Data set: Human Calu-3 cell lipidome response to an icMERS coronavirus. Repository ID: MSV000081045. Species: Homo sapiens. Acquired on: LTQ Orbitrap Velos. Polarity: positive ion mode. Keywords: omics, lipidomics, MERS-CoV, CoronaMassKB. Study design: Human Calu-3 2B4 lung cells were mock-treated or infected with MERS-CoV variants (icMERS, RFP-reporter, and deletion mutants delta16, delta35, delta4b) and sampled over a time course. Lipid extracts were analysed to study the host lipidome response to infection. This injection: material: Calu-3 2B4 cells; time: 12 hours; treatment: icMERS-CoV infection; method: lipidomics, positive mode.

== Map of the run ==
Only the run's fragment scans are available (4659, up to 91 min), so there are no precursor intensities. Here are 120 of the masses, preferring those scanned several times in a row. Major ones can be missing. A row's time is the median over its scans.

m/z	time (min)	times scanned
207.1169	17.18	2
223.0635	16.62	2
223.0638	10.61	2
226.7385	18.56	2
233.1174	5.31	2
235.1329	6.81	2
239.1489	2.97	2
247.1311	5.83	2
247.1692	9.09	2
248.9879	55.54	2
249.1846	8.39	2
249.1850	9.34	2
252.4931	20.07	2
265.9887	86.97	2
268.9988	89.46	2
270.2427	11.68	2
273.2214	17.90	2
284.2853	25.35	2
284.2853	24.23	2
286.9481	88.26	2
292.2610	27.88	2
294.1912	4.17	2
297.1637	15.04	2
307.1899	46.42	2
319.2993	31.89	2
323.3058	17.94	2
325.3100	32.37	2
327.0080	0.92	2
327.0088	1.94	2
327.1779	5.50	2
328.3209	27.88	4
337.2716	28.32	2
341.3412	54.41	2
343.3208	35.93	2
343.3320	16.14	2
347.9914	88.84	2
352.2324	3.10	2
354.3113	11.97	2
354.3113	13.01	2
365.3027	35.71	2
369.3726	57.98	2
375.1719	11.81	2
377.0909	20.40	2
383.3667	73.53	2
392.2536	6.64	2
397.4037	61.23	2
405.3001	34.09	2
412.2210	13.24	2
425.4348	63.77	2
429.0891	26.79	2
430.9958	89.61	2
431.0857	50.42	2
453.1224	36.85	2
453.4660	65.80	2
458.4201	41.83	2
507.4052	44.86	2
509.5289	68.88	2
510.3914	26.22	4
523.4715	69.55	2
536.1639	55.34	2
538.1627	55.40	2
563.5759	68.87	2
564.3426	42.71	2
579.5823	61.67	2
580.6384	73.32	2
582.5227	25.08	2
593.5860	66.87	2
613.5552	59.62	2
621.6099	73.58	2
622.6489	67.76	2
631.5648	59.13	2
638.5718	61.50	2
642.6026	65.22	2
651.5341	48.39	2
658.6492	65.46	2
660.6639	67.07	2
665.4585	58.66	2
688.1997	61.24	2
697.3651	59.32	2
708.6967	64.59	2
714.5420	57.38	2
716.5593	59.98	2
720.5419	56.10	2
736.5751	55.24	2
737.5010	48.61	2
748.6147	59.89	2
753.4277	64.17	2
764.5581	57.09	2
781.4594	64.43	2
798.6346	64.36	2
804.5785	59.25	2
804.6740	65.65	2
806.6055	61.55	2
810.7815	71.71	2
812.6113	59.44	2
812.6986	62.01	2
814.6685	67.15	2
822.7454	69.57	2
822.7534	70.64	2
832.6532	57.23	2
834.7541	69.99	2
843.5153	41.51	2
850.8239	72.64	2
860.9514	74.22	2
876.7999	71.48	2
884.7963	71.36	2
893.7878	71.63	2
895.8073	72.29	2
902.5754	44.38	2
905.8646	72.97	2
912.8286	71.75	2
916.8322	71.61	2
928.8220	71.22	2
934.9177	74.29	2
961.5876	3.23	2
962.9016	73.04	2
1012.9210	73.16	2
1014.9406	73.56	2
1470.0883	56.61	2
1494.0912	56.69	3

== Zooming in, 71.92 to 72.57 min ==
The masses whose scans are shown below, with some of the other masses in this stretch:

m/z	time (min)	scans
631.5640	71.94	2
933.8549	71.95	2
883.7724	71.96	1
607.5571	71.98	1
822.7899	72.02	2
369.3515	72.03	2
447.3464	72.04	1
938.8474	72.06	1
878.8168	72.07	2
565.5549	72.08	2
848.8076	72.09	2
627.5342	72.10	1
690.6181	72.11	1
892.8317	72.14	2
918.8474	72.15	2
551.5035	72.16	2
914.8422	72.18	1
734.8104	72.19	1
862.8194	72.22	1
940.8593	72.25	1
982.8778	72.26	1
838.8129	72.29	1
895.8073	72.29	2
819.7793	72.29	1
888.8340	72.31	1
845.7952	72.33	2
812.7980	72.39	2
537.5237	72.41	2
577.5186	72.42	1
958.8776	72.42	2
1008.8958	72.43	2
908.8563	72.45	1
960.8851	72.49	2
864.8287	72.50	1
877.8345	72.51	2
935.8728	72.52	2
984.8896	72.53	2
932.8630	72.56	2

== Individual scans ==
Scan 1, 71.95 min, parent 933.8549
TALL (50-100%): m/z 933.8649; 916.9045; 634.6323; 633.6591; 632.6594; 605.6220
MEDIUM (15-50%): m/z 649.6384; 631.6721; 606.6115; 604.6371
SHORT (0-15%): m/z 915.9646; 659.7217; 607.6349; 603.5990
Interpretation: Tentative composition C58H113N2O6+. A better scan would help confirm this.

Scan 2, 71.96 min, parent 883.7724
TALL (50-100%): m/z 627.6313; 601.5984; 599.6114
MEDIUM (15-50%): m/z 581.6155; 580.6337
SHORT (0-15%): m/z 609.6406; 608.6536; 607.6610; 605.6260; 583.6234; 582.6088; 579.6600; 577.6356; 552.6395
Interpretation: C55H104NaO6+; most likely C55H104O6 as [M+Na]+. No structure assigned. Class: Glycerolipids. A better scan would help confirm this.
Peak formulas, by exact mass: 605.6260 = C41H81O2+ | 627.6313 = C40H83O4+

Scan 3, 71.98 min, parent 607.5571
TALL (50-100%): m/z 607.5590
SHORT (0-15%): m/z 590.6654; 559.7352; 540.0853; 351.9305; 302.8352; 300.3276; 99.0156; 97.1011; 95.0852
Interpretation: Tentative composition C39H73O4+. The selected precursor is its M+2 isotope peak.

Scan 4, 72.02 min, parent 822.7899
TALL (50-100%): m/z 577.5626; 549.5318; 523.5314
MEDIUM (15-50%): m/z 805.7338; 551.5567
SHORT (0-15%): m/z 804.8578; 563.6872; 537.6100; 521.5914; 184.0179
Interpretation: Tentative composition C52H104NO5+.

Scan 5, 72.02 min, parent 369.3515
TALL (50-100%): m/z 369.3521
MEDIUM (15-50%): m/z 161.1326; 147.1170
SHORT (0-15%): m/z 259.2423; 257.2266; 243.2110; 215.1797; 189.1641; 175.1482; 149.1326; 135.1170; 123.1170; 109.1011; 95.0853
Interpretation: The ion is C27H45+.
Peak formulas, by exact mass: 95.0853 = C7H11+ | 109.1011 = C8H13+ | 123.1170 = C9H15+ | 135.1170 = C10H15+ | 147.1170 = C11H15+ | 149.1326 = C11H17+ | 161.1326 = C12H17+ | 175.1482 = C13H19+ | 189.1641 = C14H21+ | 215.1797 = C16H23+ | 243.2110 = C18H27+ | 257.2266 = C19H29+ | 259.2423 = C19H31+ | 369.3521 = C27H45+ (precursor)

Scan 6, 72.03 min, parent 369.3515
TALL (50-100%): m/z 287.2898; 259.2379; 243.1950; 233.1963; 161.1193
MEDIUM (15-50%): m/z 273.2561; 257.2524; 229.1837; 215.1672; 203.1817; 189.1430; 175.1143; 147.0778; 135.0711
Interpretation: The ion is C27H45+. A better scan would help confirm this. Much of the strong signal is not assigned to this ion.

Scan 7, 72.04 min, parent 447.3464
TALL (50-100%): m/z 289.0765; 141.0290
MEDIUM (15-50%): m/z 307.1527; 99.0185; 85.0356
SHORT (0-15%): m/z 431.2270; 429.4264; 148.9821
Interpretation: Small ions: 141.0290 C5H5N2O3+, 99.0185 C3H3N2O2+. Formula: undetermined. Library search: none.

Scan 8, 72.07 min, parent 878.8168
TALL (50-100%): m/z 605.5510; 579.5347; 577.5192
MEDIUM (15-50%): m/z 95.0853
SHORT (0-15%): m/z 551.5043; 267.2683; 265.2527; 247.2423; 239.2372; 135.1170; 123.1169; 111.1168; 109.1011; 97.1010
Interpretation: triacylglycerol; TG 52:1; C55H104O6; [M+NH4]+.
Peak formulas, by exact mass: 95.0853 = C7H11+ | 97.1010 = C7H13+ | 109.1011 = C8H13+ | 111.1168 = C8H15+ | 123.1169 = C9H15+ | 135.1170 = C10H15+ | 239.2372 = C16H31O+ | 247.2423 = C18H31+ | 265.2527 = C18H33O+ | 267.2683 = C18H35O+ | 551.5043 = C35H67O4+ | 577.5192 = C37H69O4+ | 579.5347 = C37H71O4+ | 605.5510 = C39H73O4+

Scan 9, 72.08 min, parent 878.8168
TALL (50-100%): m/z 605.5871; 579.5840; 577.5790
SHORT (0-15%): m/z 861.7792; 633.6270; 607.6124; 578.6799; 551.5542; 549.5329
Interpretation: Tentative composition C55H108NO6+. A better scan would help confirm this.
Peak formulas, by exact mass: 605.5871 = C40H77O3+

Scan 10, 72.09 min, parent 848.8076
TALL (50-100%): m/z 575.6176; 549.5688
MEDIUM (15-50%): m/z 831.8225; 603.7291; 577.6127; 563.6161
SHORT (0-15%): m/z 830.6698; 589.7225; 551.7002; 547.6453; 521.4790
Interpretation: Tentative composition C54H106NO5+. A better scan would help confirm this.

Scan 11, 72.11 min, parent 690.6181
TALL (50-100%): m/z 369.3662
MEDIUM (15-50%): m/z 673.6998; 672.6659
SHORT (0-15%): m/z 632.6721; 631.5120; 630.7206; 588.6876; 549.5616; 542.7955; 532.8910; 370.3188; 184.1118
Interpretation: Tentative composition C47H80NO2+. A better scan would help confirm this. Much of the strong signal is not assigned to this ion.

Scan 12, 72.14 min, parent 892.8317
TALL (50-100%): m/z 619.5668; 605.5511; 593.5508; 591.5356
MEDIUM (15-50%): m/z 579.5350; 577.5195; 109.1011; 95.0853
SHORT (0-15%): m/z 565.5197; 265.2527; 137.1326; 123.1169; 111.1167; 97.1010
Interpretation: triacylglycerol; TG 53:1; C56H106O6; [M+NH4]+.
Peak formulas, by exact mass: 95.0853 = C7H11+ | 97.1010 = C7H13+ | 109.1011 = C8H13+ | 111.1167 = C8H15+ | 123.1169 = C9H15+ | 137.1326 = C10H17+ | 265.2527 = C18H33O+ | 565.5197 = C36H69O4+ | 577.5195 = C37H69O4+ | 579.5350 = C37H71O4+ | 591.5356 = C38H71O4+ | 593.5508 = C38H73O4+ | 605.5511 = C39H73O4+ | 619.5668 = C40H75O4+

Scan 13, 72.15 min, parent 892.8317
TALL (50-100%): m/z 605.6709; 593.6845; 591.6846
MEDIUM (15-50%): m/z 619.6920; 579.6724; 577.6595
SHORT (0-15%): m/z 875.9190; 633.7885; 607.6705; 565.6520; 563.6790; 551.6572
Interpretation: Tentative composition C56H110NO6+. A better scan would help confirm this.

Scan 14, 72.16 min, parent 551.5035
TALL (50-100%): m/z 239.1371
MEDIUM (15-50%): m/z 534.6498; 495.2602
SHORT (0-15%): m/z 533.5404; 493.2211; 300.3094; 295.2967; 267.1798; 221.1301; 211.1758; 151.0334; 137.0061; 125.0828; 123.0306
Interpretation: The ion is C35H67O4+. A better scan would help confirm this.

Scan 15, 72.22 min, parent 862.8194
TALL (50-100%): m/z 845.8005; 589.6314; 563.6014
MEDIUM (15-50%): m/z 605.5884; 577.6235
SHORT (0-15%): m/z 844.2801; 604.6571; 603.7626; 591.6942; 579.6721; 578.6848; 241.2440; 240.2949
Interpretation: Tentative composition C55H108NO5+.

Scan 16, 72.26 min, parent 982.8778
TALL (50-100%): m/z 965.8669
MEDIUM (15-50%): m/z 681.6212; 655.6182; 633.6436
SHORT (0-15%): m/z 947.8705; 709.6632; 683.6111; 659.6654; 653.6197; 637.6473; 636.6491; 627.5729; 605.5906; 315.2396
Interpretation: Tentative composition C63H116NO6+. Much of the strong signal is not assigned to this ion.

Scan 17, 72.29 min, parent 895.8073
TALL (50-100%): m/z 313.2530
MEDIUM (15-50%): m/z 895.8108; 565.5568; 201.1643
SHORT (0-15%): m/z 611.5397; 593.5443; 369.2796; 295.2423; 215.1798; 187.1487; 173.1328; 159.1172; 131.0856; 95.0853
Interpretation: C59H107O5+; most likely C59H106O5 as [M+H]+. No structure assigned.
Peak formulas, by exact mass: 95.0853 = C7H11+ | 131.0856 = C10H11+ | 159.1172 = C12H15+ | 173.1328 = C13H17+ | 187.1487 = C14H19+ | 201.1643 = C15H21+ | 215.1798 = C16H23+ | 295.2423 = C22H31+ | 313.2530 = C22H33O+ | 369.2796 = C25H37O2+ | 565.5568 = C37H73O3+ | 611.5397 = C41H71O3+ | 895.8108 = C59H107O5+ (precursor)

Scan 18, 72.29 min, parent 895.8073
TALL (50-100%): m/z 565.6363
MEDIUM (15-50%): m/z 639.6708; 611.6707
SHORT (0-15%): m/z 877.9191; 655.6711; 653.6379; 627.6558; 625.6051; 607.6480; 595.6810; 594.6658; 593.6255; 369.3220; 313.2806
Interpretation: The ion is C59H107O5+. A better scan would help confirm this. Much of the strong signal is not assigned to this ion.

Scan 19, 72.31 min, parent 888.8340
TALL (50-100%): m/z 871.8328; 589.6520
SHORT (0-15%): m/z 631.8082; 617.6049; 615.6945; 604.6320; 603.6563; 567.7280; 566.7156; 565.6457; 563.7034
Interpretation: Tentative composition C57H110NO5+. A better scan would help confirm this.
Peak formulas, by exact mass: 871.8328 = C57H109NO4+•

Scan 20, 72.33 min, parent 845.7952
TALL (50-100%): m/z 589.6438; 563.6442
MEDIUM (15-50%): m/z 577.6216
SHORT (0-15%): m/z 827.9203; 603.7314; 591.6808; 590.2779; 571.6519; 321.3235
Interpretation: Tentative composition C55H105O5+. A better scan would help confirm this.

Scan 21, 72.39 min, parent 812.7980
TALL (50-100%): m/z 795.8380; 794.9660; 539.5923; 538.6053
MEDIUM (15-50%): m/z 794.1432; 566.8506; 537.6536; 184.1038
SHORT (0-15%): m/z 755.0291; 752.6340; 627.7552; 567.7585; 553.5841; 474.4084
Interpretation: Tentative composition C51H104NO5+. The selected precursor is its M+2 isotope peak.

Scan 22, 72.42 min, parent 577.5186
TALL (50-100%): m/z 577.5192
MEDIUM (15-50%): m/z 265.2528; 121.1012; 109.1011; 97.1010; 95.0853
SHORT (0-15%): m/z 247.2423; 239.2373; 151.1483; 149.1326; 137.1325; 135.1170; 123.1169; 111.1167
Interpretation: The ion is C37H69O4+.
Peak formulas, by exact mass: 95.0853 = C7H11+ | 97.1010 = C7H13+ | 109.1011 = C8H13+ | 111.1167 = C8H15+ | 121.1012 = C9H13+ | 123.1169 = C9H15+ | 135.1170 = C10H15+ | 137.1325 = C10H17+ | 149.1326 = C11H17+ | 151.1483 = C11H19+ | 239.2373 = C16H31O+ | 247.2423 = C18H31+ | 265.2528 = C18H33O+ | 577.5192 = C37H69O4+ (precursor)

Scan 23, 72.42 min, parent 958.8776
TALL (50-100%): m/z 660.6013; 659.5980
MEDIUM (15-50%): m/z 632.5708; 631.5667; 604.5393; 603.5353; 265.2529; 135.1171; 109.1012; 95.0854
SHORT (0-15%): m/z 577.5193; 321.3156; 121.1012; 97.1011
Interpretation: [M+NH4]+ of TG 58:3, C61H112O6 (rule-based lipid annotation).
Peak formulas, by exact mass: 95.0854 = C7H11+ | 97.1011 = C7H13+ | 109.1012 = C8H13+ | 121.1012 = C9H13+ | 135.1171 = C10H15+ | 265.2529 = C18H33O+ | 321.3156 = C22H41O+ | 577.5193 = C37H69O4+ | 603.5353 = C39H71O4+ | 631.5667 = C41H75O4+ | 659.5980 = C43H79O4+

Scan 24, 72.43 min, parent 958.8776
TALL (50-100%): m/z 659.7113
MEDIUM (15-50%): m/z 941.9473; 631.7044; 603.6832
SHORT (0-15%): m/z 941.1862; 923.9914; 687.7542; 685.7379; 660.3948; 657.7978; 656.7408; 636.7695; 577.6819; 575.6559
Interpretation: Tentative composition C61H116NO6+. A better scan would help confirm this.

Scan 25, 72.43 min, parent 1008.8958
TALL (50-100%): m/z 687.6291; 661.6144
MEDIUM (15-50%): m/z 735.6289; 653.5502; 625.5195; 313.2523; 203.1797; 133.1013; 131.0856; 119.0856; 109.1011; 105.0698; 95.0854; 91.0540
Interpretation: triacylglycerol; TG 62:6; C65H114O6; [M+NH4]+.
Peak formulas, by exact mass: 91.0540 = C7H7+ | 95.0854 = C7H11+ | 105.0698 = C8H9+ | 109.1011 = C8H13+ | 119.0856 = C9H11+ | 131.0856 = C10H11+ | 133.1013 = C10H13+ | 203.1797 = C15H23+ | 313.2523 = C22H33O+ | 625.5195 = C41H69O4+ | 653.5502 = C43H73O4+ | 661.6144 = C43H81O4+ | 687.6291 = C45H83O4+ | 735.6289 = C49H83O4+

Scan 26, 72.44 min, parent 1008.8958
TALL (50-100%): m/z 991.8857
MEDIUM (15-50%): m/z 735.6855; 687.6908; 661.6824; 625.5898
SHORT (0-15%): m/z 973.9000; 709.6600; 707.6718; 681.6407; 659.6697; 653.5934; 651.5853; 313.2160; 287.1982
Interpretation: Tentative composition C65H118NO6+. A better scan would help confirm this.

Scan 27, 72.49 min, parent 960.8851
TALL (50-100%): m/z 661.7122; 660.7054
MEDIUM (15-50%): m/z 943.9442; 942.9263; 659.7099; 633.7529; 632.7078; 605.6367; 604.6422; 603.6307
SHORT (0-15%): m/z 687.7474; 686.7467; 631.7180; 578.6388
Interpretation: Tentative composition C61H116NO6+. The selected precursor is its M+2 isotope peak.

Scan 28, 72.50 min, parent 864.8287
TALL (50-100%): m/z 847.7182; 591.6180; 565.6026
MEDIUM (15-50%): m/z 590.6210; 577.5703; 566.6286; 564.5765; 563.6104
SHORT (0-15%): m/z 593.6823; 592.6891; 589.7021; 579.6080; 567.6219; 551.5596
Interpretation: Tentative composition C55H108NO5+. The selected precursor is its M+2 isotope peak.

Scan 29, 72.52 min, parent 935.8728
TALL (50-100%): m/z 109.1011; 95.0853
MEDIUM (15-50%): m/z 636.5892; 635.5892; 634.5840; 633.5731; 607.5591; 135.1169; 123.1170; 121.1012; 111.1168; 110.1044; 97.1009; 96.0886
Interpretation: Tentative composition C58H115N2O6+. Another ion of the same compound would help confirm this.
Peak formulas, by exact mass: 95.0853 = C7H11+ | 97.1009 = C7H13+ | 109.1011 = C8H13+ | 111.1168 = C8H15+ | 121.1012 = C9H13+ | 123.1170 = C9H15+ | 135.1169 = C10H15+

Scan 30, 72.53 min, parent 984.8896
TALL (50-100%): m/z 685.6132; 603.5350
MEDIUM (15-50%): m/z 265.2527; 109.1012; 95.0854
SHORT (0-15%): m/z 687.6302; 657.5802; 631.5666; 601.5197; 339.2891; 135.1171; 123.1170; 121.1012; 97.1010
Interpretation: triacylglycerol; TG 60:4; C63H114O6; [M+NH4]+.
Peak formulas, by exact mass: 95.0854 = C7H11+ | 97.1010 = C7H13+ | 109.1012 = C8H13+ | 121.1012 = C9H13+ | 123.1170 = C9H15+ | 135.1171 = C10H15+ | 265.2527 = C18H33O+ | 339.2891 = C21H39O3+ | 601.5197 = C39H69O4+ | 603.5350 = C39H71O4+ | 631.5666 = C41H75O4+ | 657.5802 = C43H77O4+ | 685.6132 = C45H81O4+ | 687.6302 = C45H83O4+

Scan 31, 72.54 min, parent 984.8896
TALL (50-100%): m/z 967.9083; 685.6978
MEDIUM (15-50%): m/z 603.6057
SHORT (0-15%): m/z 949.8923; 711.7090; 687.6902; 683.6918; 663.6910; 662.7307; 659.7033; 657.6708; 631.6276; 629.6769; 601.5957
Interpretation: Tentative composition C63H118NO6+. A better scan would help confirm this.

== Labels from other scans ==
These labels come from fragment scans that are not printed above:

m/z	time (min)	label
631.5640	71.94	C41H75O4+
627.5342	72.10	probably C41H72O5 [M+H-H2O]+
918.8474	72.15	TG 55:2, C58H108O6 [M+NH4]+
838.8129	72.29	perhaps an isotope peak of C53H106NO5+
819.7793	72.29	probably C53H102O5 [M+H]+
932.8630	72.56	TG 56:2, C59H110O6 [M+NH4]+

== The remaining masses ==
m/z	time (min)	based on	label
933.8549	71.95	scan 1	tentatively C58H113N2O6+
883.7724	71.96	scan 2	probably C55H104O6 [M+Na]+
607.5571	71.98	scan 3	perhaps an isotope peak of C39H73O4+
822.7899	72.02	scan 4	tentatively C52H104NO5+
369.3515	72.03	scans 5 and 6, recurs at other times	C27H45+ (perhaps background, or a peak's tail)
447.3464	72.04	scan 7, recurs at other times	no label (perhaps background, or a peak's tail)
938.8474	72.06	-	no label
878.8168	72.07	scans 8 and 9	TG 52:1, C55H104O6 [M+NH4]+
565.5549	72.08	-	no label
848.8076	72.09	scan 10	tentatively C54H106NO5+
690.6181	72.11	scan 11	tentatively C47H80NO2+ (the spectrum may be mixed)
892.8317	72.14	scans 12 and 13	TG 53:1, C56H106O6 [M+NH4]+
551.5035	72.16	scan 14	probably C35H67O4+
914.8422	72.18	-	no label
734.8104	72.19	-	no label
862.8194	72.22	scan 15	tentatively C55H108NO5+
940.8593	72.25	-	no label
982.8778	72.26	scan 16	tentatively C63H116NO6+ (the spectrum may be mixed)
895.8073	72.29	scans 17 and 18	probably C59H106O5 [M+H]+
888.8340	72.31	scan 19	tentatively C57H110NO5+
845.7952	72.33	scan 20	tentatively C55H105O5+
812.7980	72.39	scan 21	perhaps an isotope peak of C51H104NO5+
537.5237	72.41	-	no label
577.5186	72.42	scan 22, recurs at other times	C37H69O4+ (perhaps background, or a peak's tail)
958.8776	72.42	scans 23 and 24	TG 58:3, C61H112O6 [M+NH4]+
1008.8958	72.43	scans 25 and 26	TG 62:6, C65H114O6 [M+NH4]+
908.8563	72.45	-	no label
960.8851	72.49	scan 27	perhaps an isotope peak of C61H116NO6+
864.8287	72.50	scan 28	perhaps an isotope peak of C55H108NO5+
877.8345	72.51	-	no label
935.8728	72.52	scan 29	tentatively C58H115N2O6+
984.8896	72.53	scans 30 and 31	TG 60:4, C63H114O6 [M+NH4]+